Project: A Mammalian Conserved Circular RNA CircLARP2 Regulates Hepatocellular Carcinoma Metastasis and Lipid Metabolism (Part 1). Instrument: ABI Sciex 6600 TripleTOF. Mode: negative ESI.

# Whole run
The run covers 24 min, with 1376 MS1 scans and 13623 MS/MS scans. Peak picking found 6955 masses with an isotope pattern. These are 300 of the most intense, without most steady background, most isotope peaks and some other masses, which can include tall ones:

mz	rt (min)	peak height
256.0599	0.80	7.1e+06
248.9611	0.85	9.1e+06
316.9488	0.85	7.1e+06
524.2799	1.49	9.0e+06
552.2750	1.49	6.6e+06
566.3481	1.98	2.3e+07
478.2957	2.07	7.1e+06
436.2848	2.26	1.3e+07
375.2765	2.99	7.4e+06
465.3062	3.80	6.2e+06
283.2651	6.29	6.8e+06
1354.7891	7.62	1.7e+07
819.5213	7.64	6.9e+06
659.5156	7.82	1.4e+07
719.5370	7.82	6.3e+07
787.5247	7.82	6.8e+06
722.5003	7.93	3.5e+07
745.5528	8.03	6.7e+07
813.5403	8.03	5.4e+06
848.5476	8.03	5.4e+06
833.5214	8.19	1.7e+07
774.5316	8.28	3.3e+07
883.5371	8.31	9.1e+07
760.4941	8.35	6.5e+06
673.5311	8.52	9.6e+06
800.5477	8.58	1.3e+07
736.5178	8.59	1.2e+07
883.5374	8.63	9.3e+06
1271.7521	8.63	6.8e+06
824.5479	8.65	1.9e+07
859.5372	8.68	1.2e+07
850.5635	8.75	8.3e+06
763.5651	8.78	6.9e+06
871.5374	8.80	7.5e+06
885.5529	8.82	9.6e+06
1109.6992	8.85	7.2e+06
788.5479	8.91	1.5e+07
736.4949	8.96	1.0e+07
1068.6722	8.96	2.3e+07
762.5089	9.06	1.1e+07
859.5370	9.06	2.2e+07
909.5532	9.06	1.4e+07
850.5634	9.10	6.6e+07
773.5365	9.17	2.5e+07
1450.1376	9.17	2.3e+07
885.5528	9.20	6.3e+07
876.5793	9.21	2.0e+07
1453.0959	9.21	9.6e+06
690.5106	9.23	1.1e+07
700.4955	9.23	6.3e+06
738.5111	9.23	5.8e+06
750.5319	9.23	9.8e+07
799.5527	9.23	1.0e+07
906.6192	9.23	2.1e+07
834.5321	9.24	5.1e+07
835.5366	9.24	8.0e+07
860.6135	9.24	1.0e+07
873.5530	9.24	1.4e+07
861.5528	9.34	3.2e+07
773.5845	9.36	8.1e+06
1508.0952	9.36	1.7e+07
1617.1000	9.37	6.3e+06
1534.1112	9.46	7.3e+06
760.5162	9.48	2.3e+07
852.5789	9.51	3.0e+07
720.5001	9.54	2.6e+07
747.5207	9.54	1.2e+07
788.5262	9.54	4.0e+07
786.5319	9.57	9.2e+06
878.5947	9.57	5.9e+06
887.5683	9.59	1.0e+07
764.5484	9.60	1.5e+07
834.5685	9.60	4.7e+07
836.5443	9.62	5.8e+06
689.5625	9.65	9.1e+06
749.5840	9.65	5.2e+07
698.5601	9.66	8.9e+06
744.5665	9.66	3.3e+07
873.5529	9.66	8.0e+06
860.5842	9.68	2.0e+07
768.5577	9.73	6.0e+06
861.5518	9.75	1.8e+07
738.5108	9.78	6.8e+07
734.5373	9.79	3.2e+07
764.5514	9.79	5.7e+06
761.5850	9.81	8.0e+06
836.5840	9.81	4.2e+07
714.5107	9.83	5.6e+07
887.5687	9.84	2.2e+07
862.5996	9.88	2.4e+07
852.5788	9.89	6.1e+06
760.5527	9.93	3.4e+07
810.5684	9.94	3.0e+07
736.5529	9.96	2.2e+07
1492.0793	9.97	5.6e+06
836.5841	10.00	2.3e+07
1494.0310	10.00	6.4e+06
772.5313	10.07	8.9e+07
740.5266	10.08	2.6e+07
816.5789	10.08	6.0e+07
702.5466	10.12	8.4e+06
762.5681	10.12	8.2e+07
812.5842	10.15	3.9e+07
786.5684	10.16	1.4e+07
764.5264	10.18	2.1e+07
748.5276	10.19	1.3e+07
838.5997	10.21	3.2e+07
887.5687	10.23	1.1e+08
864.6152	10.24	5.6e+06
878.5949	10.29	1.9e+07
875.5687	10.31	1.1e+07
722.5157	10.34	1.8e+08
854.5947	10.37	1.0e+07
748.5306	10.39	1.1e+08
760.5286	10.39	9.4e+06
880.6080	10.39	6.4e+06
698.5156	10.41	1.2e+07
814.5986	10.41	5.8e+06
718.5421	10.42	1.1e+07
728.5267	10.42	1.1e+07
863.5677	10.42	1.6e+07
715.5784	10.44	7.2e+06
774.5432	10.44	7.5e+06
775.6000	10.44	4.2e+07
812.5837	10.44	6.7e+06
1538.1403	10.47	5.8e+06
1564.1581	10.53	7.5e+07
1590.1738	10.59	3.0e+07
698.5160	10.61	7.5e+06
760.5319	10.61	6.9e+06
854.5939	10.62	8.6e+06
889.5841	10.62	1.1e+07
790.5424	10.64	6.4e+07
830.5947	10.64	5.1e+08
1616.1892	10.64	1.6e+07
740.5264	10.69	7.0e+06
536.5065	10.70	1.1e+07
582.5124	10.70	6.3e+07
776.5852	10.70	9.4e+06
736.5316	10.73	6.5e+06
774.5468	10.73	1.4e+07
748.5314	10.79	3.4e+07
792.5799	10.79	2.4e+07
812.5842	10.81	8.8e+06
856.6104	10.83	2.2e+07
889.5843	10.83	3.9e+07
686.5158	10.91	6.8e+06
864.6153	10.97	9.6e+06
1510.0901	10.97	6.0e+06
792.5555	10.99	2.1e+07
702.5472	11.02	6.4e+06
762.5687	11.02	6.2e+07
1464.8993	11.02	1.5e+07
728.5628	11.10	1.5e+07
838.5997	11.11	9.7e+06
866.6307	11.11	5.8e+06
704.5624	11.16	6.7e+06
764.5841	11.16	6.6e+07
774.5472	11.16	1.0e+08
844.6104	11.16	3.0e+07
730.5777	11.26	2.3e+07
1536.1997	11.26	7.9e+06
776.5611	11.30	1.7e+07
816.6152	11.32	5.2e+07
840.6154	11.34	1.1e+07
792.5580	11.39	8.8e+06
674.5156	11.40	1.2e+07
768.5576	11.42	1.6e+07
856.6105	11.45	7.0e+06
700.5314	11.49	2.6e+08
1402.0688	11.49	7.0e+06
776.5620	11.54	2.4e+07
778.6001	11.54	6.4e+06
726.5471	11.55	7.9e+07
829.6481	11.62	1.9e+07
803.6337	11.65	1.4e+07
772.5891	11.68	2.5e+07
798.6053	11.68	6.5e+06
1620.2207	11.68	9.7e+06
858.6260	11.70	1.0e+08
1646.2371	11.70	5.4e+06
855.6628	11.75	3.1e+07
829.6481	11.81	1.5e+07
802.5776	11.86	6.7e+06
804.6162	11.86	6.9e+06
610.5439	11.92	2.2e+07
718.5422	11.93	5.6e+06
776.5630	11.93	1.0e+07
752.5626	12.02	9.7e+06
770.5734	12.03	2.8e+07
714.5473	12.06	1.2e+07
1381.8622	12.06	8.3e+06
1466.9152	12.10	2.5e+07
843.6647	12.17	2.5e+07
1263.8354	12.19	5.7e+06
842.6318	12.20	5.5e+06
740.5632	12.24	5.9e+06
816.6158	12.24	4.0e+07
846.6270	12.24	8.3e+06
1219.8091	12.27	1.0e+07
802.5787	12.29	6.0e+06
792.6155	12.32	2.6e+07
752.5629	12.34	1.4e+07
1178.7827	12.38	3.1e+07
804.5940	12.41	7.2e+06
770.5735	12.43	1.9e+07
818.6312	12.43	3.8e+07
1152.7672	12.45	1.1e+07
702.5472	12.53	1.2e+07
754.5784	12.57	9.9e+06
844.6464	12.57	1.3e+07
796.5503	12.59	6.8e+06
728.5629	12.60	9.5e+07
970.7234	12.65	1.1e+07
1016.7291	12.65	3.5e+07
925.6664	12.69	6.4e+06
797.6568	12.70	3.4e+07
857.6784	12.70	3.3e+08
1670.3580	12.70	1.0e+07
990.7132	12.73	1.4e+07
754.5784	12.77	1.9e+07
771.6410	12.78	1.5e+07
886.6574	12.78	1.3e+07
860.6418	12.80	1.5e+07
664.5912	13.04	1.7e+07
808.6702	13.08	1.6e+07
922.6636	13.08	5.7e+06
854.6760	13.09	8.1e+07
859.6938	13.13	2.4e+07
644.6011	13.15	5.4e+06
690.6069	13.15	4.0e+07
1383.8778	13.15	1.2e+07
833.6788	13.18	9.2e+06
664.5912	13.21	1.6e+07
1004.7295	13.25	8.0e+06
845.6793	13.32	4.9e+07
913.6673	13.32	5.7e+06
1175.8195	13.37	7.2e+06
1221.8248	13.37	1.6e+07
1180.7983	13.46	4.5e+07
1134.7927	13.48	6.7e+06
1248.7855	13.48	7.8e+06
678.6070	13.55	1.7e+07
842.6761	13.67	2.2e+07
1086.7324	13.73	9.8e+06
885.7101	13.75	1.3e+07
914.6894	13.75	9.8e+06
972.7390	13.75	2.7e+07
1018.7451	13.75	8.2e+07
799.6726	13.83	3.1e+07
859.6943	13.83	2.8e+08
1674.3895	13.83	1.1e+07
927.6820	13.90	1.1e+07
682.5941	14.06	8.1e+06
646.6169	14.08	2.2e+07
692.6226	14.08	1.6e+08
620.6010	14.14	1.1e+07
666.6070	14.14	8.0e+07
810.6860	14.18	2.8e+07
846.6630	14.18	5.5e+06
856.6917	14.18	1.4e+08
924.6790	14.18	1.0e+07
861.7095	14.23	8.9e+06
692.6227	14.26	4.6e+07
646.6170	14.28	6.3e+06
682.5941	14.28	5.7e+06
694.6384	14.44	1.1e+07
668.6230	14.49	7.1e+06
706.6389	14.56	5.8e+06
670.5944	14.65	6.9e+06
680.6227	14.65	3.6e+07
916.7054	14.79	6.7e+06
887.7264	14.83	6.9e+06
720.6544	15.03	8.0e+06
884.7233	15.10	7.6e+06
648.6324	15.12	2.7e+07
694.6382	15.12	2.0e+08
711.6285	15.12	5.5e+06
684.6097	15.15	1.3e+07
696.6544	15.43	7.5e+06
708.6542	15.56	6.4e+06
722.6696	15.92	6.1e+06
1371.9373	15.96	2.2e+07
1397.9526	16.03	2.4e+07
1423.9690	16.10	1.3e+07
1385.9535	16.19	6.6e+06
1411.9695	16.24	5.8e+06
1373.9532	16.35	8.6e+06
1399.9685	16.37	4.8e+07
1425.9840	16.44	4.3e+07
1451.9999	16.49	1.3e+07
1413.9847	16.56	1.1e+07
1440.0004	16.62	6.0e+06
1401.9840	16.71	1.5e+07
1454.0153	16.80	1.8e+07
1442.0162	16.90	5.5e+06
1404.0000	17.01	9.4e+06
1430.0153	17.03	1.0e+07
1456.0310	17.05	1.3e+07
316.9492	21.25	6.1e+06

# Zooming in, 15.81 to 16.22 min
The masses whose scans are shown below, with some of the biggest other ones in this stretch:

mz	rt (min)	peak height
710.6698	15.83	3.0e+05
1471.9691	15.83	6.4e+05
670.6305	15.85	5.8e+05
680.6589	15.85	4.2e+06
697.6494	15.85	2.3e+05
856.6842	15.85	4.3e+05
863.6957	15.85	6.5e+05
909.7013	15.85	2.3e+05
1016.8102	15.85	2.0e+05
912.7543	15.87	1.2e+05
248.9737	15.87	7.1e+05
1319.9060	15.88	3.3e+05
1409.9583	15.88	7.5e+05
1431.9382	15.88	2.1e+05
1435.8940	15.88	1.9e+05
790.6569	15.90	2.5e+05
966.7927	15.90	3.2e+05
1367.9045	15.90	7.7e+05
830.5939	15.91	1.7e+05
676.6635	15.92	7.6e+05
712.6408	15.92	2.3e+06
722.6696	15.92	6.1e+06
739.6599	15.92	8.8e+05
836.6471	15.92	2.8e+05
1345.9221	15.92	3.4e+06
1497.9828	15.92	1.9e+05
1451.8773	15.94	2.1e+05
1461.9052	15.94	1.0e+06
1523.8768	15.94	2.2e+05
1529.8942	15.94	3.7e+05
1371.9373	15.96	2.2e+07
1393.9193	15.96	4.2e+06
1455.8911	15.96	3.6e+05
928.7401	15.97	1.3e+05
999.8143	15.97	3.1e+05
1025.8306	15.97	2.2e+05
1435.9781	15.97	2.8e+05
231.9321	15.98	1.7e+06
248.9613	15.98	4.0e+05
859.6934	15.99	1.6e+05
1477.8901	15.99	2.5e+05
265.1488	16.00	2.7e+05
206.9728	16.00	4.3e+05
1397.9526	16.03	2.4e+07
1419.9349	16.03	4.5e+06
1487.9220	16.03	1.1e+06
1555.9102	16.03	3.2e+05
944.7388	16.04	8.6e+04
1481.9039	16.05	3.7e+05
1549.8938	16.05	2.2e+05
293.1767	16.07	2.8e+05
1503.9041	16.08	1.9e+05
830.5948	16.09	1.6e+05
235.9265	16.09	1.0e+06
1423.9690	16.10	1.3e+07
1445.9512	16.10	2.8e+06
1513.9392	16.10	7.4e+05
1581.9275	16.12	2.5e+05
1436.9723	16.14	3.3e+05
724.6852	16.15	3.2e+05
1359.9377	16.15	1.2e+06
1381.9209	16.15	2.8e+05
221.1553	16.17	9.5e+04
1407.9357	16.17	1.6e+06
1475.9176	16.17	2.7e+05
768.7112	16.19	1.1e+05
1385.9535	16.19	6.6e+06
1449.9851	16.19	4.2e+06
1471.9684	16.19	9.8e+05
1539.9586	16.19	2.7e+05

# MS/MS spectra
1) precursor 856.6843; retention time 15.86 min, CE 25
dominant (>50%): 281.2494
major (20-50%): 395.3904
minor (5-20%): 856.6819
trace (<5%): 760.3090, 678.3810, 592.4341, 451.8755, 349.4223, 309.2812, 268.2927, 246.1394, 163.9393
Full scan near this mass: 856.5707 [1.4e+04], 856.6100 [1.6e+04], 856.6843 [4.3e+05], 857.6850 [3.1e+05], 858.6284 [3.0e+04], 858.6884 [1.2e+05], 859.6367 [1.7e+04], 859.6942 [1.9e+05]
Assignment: [M-H]- of PE 44:1, C49H96NO8P. Confidence 0.98.
Annotated peaks:
  856.6819: C49H95NO8P- (precursor)
  395.3904: C26H51O2-
  281.2494: C18H33O2-

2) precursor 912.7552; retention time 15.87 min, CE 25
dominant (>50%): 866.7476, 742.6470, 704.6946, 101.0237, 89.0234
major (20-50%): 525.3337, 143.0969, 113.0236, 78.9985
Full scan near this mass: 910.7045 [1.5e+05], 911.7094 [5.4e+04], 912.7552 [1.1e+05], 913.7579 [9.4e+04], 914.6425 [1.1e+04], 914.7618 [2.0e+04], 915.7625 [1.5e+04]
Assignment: Ion formula probably C53H102NO10-.

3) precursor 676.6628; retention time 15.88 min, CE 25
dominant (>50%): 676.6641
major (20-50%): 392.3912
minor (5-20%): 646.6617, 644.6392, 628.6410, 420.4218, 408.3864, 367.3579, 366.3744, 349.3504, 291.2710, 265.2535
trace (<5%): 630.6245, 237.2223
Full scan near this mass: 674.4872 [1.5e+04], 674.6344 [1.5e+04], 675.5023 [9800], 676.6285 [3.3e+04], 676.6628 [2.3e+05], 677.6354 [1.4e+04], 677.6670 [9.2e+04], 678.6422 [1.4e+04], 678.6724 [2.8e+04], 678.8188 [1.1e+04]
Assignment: Tentatively the lipid Cer 44:1;O2 (C44H87NO3, [M-H]-). Confidence 0.62.
Annotated peaks:
  676.6641: C44H86NO3- (precursor)
  628.6410: C43H82NO- loss of CH4O2
  420.4218: C28H54NO-
  408.3864: C26H50NO2-
  392.3912: C26H50NO-
  366.3744: C24H48NO-
  291.2710: C20H35O-
  265.2535: C18H33O-
  237.2223: C16H29O-

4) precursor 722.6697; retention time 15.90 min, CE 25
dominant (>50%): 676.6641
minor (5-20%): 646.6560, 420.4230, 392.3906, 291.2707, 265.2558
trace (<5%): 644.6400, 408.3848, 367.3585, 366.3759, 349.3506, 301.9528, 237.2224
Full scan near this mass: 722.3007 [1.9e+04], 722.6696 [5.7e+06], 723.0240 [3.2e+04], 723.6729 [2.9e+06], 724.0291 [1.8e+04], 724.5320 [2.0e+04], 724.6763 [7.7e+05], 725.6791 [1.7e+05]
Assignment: Comes out with scan 3, and together they fit one molecule, C44H87NO3, as [M-H]- there and [M+HCOO]- here. That would make the ion C45H88NO5-.
Annotated peaks:
  676.6641: C44H86NO3- loss of CH2O2
  420.4230: C28H54NO-
  392.3906: C26H50NO-
  291.2707: C20H35O-

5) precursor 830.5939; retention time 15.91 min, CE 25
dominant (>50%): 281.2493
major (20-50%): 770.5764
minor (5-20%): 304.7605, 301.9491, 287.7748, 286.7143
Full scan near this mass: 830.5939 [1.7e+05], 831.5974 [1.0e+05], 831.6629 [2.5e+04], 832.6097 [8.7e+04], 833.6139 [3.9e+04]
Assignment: PC 18:1_18:1, C44H84NO8P, [M+HCOO]-; phosphatidylcholine by its class-specific fragments. Chain lengths come from the fragments; sn-positions and double-bond positions are open.
Annotated peaks:
  281.2493: C18H33O2-

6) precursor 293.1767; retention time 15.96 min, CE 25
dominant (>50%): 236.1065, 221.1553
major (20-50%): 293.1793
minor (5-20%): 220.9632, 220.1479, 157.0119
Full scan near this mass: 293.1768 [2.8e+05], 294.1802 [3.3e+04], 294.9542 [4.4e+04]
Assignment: The ion is C17H25O4-. Confidence 1.00.
Annotated peaks:
  293.1793: C17H25O4- (precursor)
  236.1065: C13H16O4-•
  221.1553: C14H21O2- loss of C3H4O2
  220.1479: C14H20O2-•

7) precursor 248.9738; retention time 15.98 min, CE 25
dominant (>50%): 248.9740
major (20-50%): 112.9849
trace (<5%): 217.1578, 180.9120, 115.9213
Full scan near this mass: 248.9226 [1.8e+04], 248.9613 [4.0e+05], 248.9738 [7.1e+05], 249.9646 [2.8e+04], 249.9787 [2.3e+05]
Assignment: Likely inorganic or metal-containing ion. A better scan would help confirm this. Confidence 0.78.

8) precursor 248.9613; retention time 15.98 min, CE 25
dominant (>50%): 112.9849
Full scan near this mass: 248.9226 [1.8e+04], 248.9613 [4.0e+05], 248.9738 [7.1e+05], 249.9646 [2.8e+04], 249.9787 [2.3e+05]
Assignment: Likely inorganic or metal-containing ion. Confidence 0.65. The spectrum may be mixed.

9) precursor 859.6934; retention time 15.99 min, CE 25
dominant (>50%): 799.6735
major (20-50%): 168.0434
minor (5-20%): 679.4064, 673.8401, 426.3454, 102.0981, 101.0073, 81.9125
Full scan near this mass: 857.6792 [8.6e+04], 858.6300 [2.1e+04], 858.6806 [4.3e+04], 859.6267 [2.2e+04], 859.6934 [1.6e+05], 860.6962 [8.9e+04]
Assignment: SM 42:1;O2, C47H95N2O6P, [M+HCOO]-; sphingomyelin by its class-specific fragments.
Annotated peaks:
  799.6735: C46H92N2O6P- loss of C2H4O2
  168.0434: C4H11NO4P-

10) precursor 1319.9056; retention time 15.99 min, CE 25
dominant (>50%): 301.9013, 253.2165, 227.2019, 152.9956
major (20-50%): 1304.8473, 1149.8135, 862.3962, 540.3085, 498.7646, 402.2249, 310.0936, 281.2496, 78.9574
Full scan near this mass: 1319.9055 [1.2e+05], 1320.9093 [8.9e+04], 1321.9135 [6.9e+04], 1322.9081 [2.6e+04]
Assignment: Ion formula probably C71H133O17P2-. A better scan would help confirm this.

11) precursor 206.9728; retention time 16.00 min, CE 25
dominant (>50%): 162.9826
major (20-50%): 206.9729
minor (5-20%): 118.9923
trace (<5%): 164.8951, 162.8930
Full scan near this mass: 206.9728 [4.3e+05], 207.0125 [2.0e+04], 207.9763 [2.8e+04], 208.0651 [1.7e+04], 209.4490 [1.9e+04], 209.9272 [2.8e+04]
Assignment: Likely inorganic or metal-containing ion. Confidence 0.80.

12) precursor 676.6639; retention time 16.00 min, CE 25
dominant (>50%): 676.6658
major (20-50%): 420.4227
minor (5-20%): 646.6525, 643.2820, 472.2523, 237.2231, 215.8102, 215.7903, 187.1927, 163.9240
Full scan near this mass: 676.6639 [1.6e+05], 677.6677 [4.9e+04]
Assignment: Likely the lipid Cer 44:1;O2 (C44H87NO3, [M-H]-).

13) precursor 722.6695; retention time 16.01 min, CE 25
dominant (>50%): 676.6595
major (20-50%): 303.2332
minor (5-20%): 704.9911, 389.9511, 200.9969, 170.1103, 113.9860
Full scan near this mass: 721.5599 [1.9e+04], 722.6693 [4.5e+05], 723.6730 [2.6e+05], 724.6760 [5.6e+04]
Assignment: Comes out with scan 12, and the two masses fit one molecule, C44H87NO3, as [M-H]- there and [M+HCOO]- here. That would make the ion C45H88NO5-.

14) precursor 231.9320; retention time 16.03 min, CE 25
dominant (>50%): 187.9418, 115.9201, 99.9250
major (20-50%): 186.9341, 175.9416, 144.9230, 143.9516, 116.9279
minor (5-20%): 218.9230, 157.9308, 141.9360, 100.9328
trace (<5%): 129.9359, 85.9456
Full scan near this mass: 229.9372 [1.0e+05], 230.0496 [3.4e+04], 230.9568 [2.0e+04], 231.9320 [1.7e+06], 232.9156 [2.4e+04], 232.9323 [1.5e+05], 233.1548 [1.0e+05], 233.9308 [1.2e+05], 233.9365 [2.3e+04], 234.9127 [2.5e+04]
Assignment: Likely inorganic or metal-containing ion. Confidence 0.80.

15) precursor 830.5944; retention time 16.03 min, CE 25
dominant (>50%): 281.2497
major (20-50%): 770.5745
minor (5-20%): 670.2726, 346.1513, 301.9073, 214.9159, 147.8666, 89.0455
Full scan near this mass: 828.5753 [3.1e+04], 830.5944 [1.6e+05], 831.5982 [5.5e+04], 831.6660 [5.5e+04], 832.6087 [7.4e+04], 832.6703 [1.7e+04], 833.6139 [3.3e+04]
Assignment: Fragments are those of a phosphatidylcholine. Mass fits PC 18:1_18:1, C44H84NO8P, as [M+HCOO]-. Chain lengths come from the fragments; sn-positions and double-bond positions are open.
Annotated peaks:
  770.5745: C43H81NO8P- loss of C2H4O2
  281.2497: C18H33O2-

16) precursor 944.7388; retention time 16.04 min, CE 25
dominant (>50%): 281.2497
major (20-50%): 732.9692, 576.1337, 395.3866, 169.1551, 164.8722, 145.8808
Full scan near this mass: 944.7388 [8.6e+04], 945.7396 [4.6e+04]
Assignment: The ion is C53H103NO10P-. A better scan would help confirm this.

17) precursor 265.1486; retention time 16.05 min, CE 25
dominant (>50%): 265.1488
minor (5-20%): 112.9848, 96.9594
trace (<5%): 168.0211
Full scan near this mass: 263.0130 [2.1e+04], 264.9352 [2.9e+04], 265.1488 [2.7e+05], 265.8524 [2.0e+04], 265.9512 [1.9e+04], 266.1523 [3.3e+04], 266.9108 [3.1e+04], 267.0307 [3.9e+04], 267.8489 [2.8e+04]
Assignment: Ion formula probably C12H25O4S-. A better scan would help confirm this.

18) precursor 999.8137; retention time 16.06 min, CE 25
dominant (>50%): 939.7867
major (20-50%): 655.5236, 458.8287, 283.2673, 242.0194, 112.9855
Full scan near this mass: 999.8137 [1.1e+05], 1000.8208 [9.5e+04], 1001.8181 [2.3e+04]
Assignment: Ion formula probably C57H112N2O9P-. A better scan would help confirm this.

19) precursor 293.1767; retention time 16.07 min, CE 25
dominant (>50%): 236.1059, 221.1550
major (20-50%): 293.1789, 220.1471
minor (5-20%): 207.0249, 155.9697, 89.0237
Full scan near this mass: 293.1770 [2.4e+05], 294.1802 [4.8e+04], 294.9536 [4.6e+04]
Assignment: The ion is C17H25O4-. Confidence 1.00.
Annotated peaks:
  293.1789: C17H25O4- (precursor)
  236.1059: C13H16O4-•
  221.1550: C14H21O2- loss of C3H4O2
  220.1471: C14H20O2-•
  89.0237: C3H5O3-

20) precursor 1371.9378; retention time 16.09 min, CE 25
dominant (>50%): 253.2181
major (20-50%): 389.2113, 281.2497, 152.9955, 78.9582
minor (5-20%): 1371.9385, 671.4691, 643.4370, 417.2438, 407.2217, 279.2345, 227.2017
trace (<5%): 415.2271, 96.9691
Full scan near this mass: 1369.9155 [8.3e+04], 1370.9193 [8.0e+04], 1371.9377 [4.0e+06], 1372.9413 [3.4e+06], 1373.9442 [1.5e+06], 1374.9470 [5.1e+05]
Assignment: Ion formula probably C75H137O17P2-. Confidence 0.61.
Annotated peaks:
  1371.9385: C75H137O17P2- (precursor)
  417.2438: C28H33O3-
  407.2217: C19H36O7P-
  389.2113: C19H34O6P-
  281.2497: C18H33O2-
  279.2345: C18H31O2-
  253.2181: C16H29O2-
  227.2017: C14H27O2-
  152.9955: C3H6O5P-

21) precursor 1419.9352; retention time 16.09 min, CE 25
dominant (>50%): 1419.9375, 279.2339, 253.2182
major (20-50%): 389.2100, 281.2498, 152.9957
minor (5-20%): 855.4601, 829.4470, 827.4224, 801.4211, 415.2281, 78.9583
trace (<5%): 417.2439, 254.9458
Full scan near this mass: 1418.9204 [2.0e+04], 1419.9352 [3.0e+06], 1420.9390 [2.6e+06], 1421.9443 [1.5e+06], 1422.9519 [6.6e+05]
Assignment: Tentatively the lipid CL 68:5 (C77H140O17P2, [M+Na-2H]-). Another ion of the same compound would help confirm this. Confidence 0.50.
Annotated peaks:
  1419.9375: C77H138NaO17P2- (precursor)
  417.2439: C28H33O3-
  415.2281: C28H31O3-
  281.2498: C18H33O2-
  279.2339: C18H31O2-
  254.9458: C3H6NaO8P2-
  253.2182: C16H29O2-
  78.9583: O3P-

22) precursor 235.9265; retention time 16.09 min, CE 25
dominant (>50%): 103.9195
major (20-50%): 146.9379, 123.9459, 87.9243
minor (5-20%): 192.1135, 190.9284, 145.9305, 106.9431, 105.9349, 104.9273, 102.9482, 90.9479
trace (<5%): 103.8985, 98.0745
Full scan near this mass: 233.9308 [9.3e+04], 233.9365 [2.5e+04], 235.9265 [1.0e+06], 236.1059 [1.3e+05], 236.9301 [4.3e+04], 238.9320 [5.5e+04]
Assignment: Likely inorganic or metal-containing ion. Confidence 0.80.

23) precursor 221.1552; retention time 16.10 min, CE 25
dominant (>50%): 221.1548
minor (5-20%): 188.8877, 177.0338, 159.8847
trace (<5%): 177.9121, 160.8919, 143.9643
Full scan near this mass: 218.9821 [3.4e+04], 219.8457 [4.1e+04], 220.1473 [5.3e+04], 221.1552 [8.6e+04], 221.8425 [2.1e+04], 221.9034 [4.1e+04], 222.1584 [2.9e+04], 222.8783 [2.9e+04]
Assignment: The ion is C14H21O2-. Possibly formed in the source.

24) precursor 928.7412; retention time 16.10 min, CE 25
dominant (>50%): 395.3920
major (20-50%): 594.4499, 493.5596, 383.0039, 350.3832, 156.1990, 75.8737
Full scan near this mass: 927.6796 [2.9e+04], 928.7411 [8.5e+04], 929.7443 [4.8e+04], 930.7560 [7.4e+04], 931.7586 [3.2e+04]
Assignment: Ion formula probably C53H103NO9P-.

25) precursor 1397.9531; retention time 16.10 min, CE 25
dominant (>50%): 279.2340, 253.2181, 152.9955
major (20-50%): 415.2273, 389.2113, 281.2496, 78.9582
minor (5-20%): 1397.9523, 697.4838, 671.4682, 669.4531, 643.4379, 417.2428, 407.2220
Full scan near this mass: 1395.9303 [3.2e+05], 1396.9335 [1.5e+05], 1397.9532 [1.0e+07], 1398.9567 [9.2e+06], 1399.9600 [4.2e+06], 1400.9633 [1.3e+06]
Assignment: Elutes with scan 21, and together they fit one molecule, C77H140O17P2, as [M+Na-2H]- there and [M-H]- here. Tentatively the lipid CL 68:5 (C77H140O17P2, [M-H]-). A better scan would help confirm this. Confidence 0.50.
Annotated peaks:
  1397.9523: C77H139O17P2- (precursor)
  417.2428: C21H38O6P-
  415.2273: C21H36O6P-
  407.2220: C19H36O7P-
  389.2113: C19H34O6P-
  281.2496: C18H33O2-
  279.2340: C18H31O2-
  253.2181: C16H29O2-
  152.9955: C3H6O5P-

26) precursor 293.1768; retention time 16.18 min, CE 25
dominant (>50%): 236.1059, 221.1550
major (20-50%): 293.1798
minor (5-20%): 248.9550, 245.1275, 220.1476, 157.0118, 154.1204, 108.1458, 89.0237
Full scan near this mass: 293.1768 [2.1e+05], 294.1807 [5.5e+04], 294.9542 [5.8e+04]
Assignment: Ion C17H25O4-, likely [M-H]- of C17H26O4; structure open. Confidence 0.97.
Annotated peaks:
  293.1798: C17H25O4- (precursor)
  236.1059: C13H16O4-•
  221.1550: C14H21O2- loss of C3H4O2
  220.1476: C14H20O2-•
Candidates for C17H26O4 [M-H]-, with the chance of each:
  CC(C)(C)C1=CC(O)(CCC(=O)O)C=C(C(C)(C)C)C1=O 0.18
  CCOC(=O)C1=CC(O)(C(C)(C)C)C(=O)C(C(C)(C)C)=C1 0.04
  (3,5-ditert-butyl-4-hydroxyphenyl) 3-hydroxypropanoate, CC(C)(C)c1cc(OC(=O)CCO)cc(C(C)(C)C)c1O 0.04
  other 0.74

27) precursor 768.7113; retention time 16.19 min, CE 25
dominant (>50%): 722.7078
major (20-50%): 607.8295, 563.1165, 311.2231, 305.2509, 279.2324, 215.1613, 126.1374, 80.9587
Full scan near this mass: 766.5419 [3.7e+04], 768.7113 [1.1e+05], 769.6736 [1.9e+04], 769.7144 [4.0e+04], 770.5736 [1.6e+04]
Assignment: Ion formula probably C47H94NO6-.

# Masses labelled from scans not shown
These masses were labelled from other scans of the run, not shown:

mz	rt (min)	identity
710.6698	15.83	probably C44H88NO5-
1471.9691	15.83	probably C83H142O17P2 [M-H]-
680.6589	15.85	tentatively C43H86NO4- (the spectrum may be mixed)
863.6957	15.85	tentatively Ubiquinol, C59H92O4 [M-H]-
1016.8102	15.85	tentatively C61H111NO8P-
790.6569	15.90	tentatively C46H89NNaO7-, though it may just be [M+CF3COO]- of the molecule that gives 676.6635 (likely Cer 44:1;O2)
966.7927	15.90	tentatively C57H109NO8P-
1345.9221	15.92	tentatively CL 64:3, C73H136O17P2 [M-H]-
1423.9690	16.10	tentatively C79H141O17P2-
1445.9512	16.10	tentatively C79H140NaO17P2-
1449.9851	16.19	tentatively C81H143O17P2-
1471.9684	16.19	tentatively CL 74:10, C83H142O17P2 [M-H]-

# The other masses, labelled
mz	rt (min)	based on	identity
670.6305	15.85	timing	probably [M+Cl]- of the molecule that gives 680.6589 (tentatively C42H85NO2)
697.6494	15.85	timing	probably [M+NO3]- of the molecule that gives 680.6589 (tentatively C42H85NO2)
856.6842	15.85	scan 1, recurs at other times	PE 44:1, C49H96NO8P [M-H]- (perhaps background, or a peak's tail)
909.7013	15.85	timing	probably [M+HCOO]- of the molecule that gives 863.6957 (tentatively Ubiquinol)
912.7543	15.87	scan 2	tentatively C53H102NO10-
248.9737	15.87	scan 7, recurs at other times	probably an inorganic or metal-containing ion (perhaps background, or a peak's tail)
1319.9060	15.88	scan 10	tentatively C71H133O17P2-
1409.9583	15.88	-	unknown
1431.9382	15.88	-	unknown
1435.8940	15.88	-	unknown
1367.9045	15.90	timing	probably [M+Na-2H]- of the molecule that gives 1345.9221 (tentatively CL 64:3)
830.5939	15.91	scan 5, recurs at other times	PC 18:1_18:1, C44H84NO8P [M+HCOO]- (perhaps background, or a peak's tail)
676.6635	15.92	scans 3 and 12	likely Cer 44:1;O2, C44H87NO3 [M-H]-
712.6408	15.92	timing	probably [M+Cl]- of the molecule that gives 676.6635 (likely Cer 44:1;O2)
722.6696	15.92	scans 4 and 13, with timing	probably [M+HCOO]- of the molecule that gives 676.6635 (likely Cer 44:1;O2)
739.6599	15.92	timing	probably [M+NO3]- of the molecule that gives 676.6635 (likely Cer 44:1;O2)
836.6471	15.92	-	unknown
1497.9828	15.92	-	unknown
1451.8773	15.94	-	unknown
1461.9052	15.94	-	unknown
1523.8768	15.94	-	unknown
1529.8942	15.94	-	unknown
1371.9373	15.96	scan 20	tentatively C75H137O17P2-
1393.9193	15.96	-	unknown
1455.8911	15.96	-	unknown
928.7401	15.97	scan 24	tentatively C53H103NO9P-
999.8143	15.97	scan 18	tentatively C57H112N2O9P-
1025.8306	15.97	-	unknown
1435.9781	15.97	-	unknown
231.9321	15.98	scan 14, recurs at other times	probably an inorganic or metal-containing ion (perhaps background, or a peak's tail)
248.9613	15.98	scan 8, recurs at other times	probably an inorganic or metal-containing ion (perhaps background, or a peak's tail)
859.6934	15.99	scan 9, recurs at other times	SM 42:1;O2, C47H95N2O6P [M+HCOO]- (perhaps background, or a peak's tail)
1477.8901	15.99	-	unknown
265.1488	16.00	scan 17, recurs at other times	tentatively C12H25O4S- (perhaps background, or a peak's tail)
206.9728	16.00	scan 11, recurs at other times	probably an inorganic or metal-containing ion (perhaps background, or a peak's tail)
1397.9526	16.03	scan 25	tentatively CL 68:5, C77H140O17P2 [M-H]-
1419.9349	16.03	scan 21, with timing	probably [M+Na-2H]- of the molecule that gives 1397.9526 (tentatively CL 68:5)
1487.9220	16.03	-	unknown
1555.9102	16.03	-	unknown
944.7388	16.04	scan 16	probably C53H103NO10P-
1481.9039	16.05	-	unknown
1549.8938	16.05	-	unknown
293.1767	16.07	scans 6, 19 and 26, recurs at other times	probably C17H26O4 [M-H]- (perhaps background, or a peak's tail)
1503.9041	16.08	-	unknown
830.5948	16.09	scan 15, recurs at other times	PC 18:1_18:1, C44H84NO8P [M+HCOO]- (perhaps background, or a peak's tail)
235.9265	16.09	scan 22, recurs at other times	probably an inorganic or metal-containing ion (perhaps background, or a peak's tail)
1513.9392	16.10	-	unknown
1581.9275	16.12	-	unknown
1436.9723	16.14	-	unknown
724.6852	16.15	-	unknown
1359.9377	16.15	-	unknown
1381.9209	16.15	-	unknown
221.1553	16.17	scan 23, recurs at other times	probably C14H21O2- (perhaps background, or a peak's tail)
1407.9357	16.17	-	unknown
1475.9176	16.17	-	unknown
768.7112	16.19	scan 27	tentatively C47H94NO6-
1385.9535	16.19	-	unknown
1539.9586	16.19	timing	probably [M-H+HCOONa]- of the molecule that gives 1471.9684 (tentatively CL 74:10)

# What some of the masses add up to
- At 15.85 min, 2 masses probably come from one molecule, tentatively Ubiquinol (C59H92O4): 863.6957 [M-H]- and 909.7013 [M+HCOO]-.
- At 15.85 min, 3 masses probably come from one molecule, C42H85NO2: 680.6589 [M+HCOO]-, 670.6305 [M+Cl]- and 697.6494 [M+NO3]-.
- At 15.92 min, 4 masses probably come from one molecule, likely Cer 44:1;O2 (C44H87NO3): 676.6635 [M-H]-, 722.6696 [M+HCOO]-, 712.6408 [M+Cl]- and 739.6599 [M+NO3]-.
- At 15.92 min, 2 masses probably come from one molecule, tentatively CL 64:3 (C73H136O17P2): 1345.9221 [M-H]- and 1367.9045 [M+Na-2H]-.
- At 16.03 min, 2 masses probably come from one molecule, tentatively CL 68:5 (C77H140O17P2): 1397.9526 [M-H]- and 1419.9349 [M+Na-2H]-.
- At 16.19 min, 2 masses probably come from one molecule, tentatively CL 74:10 (C83H142O17P2): 1471.9684 [M-H]- and 1539.9586 [M-H+HCOONa]-.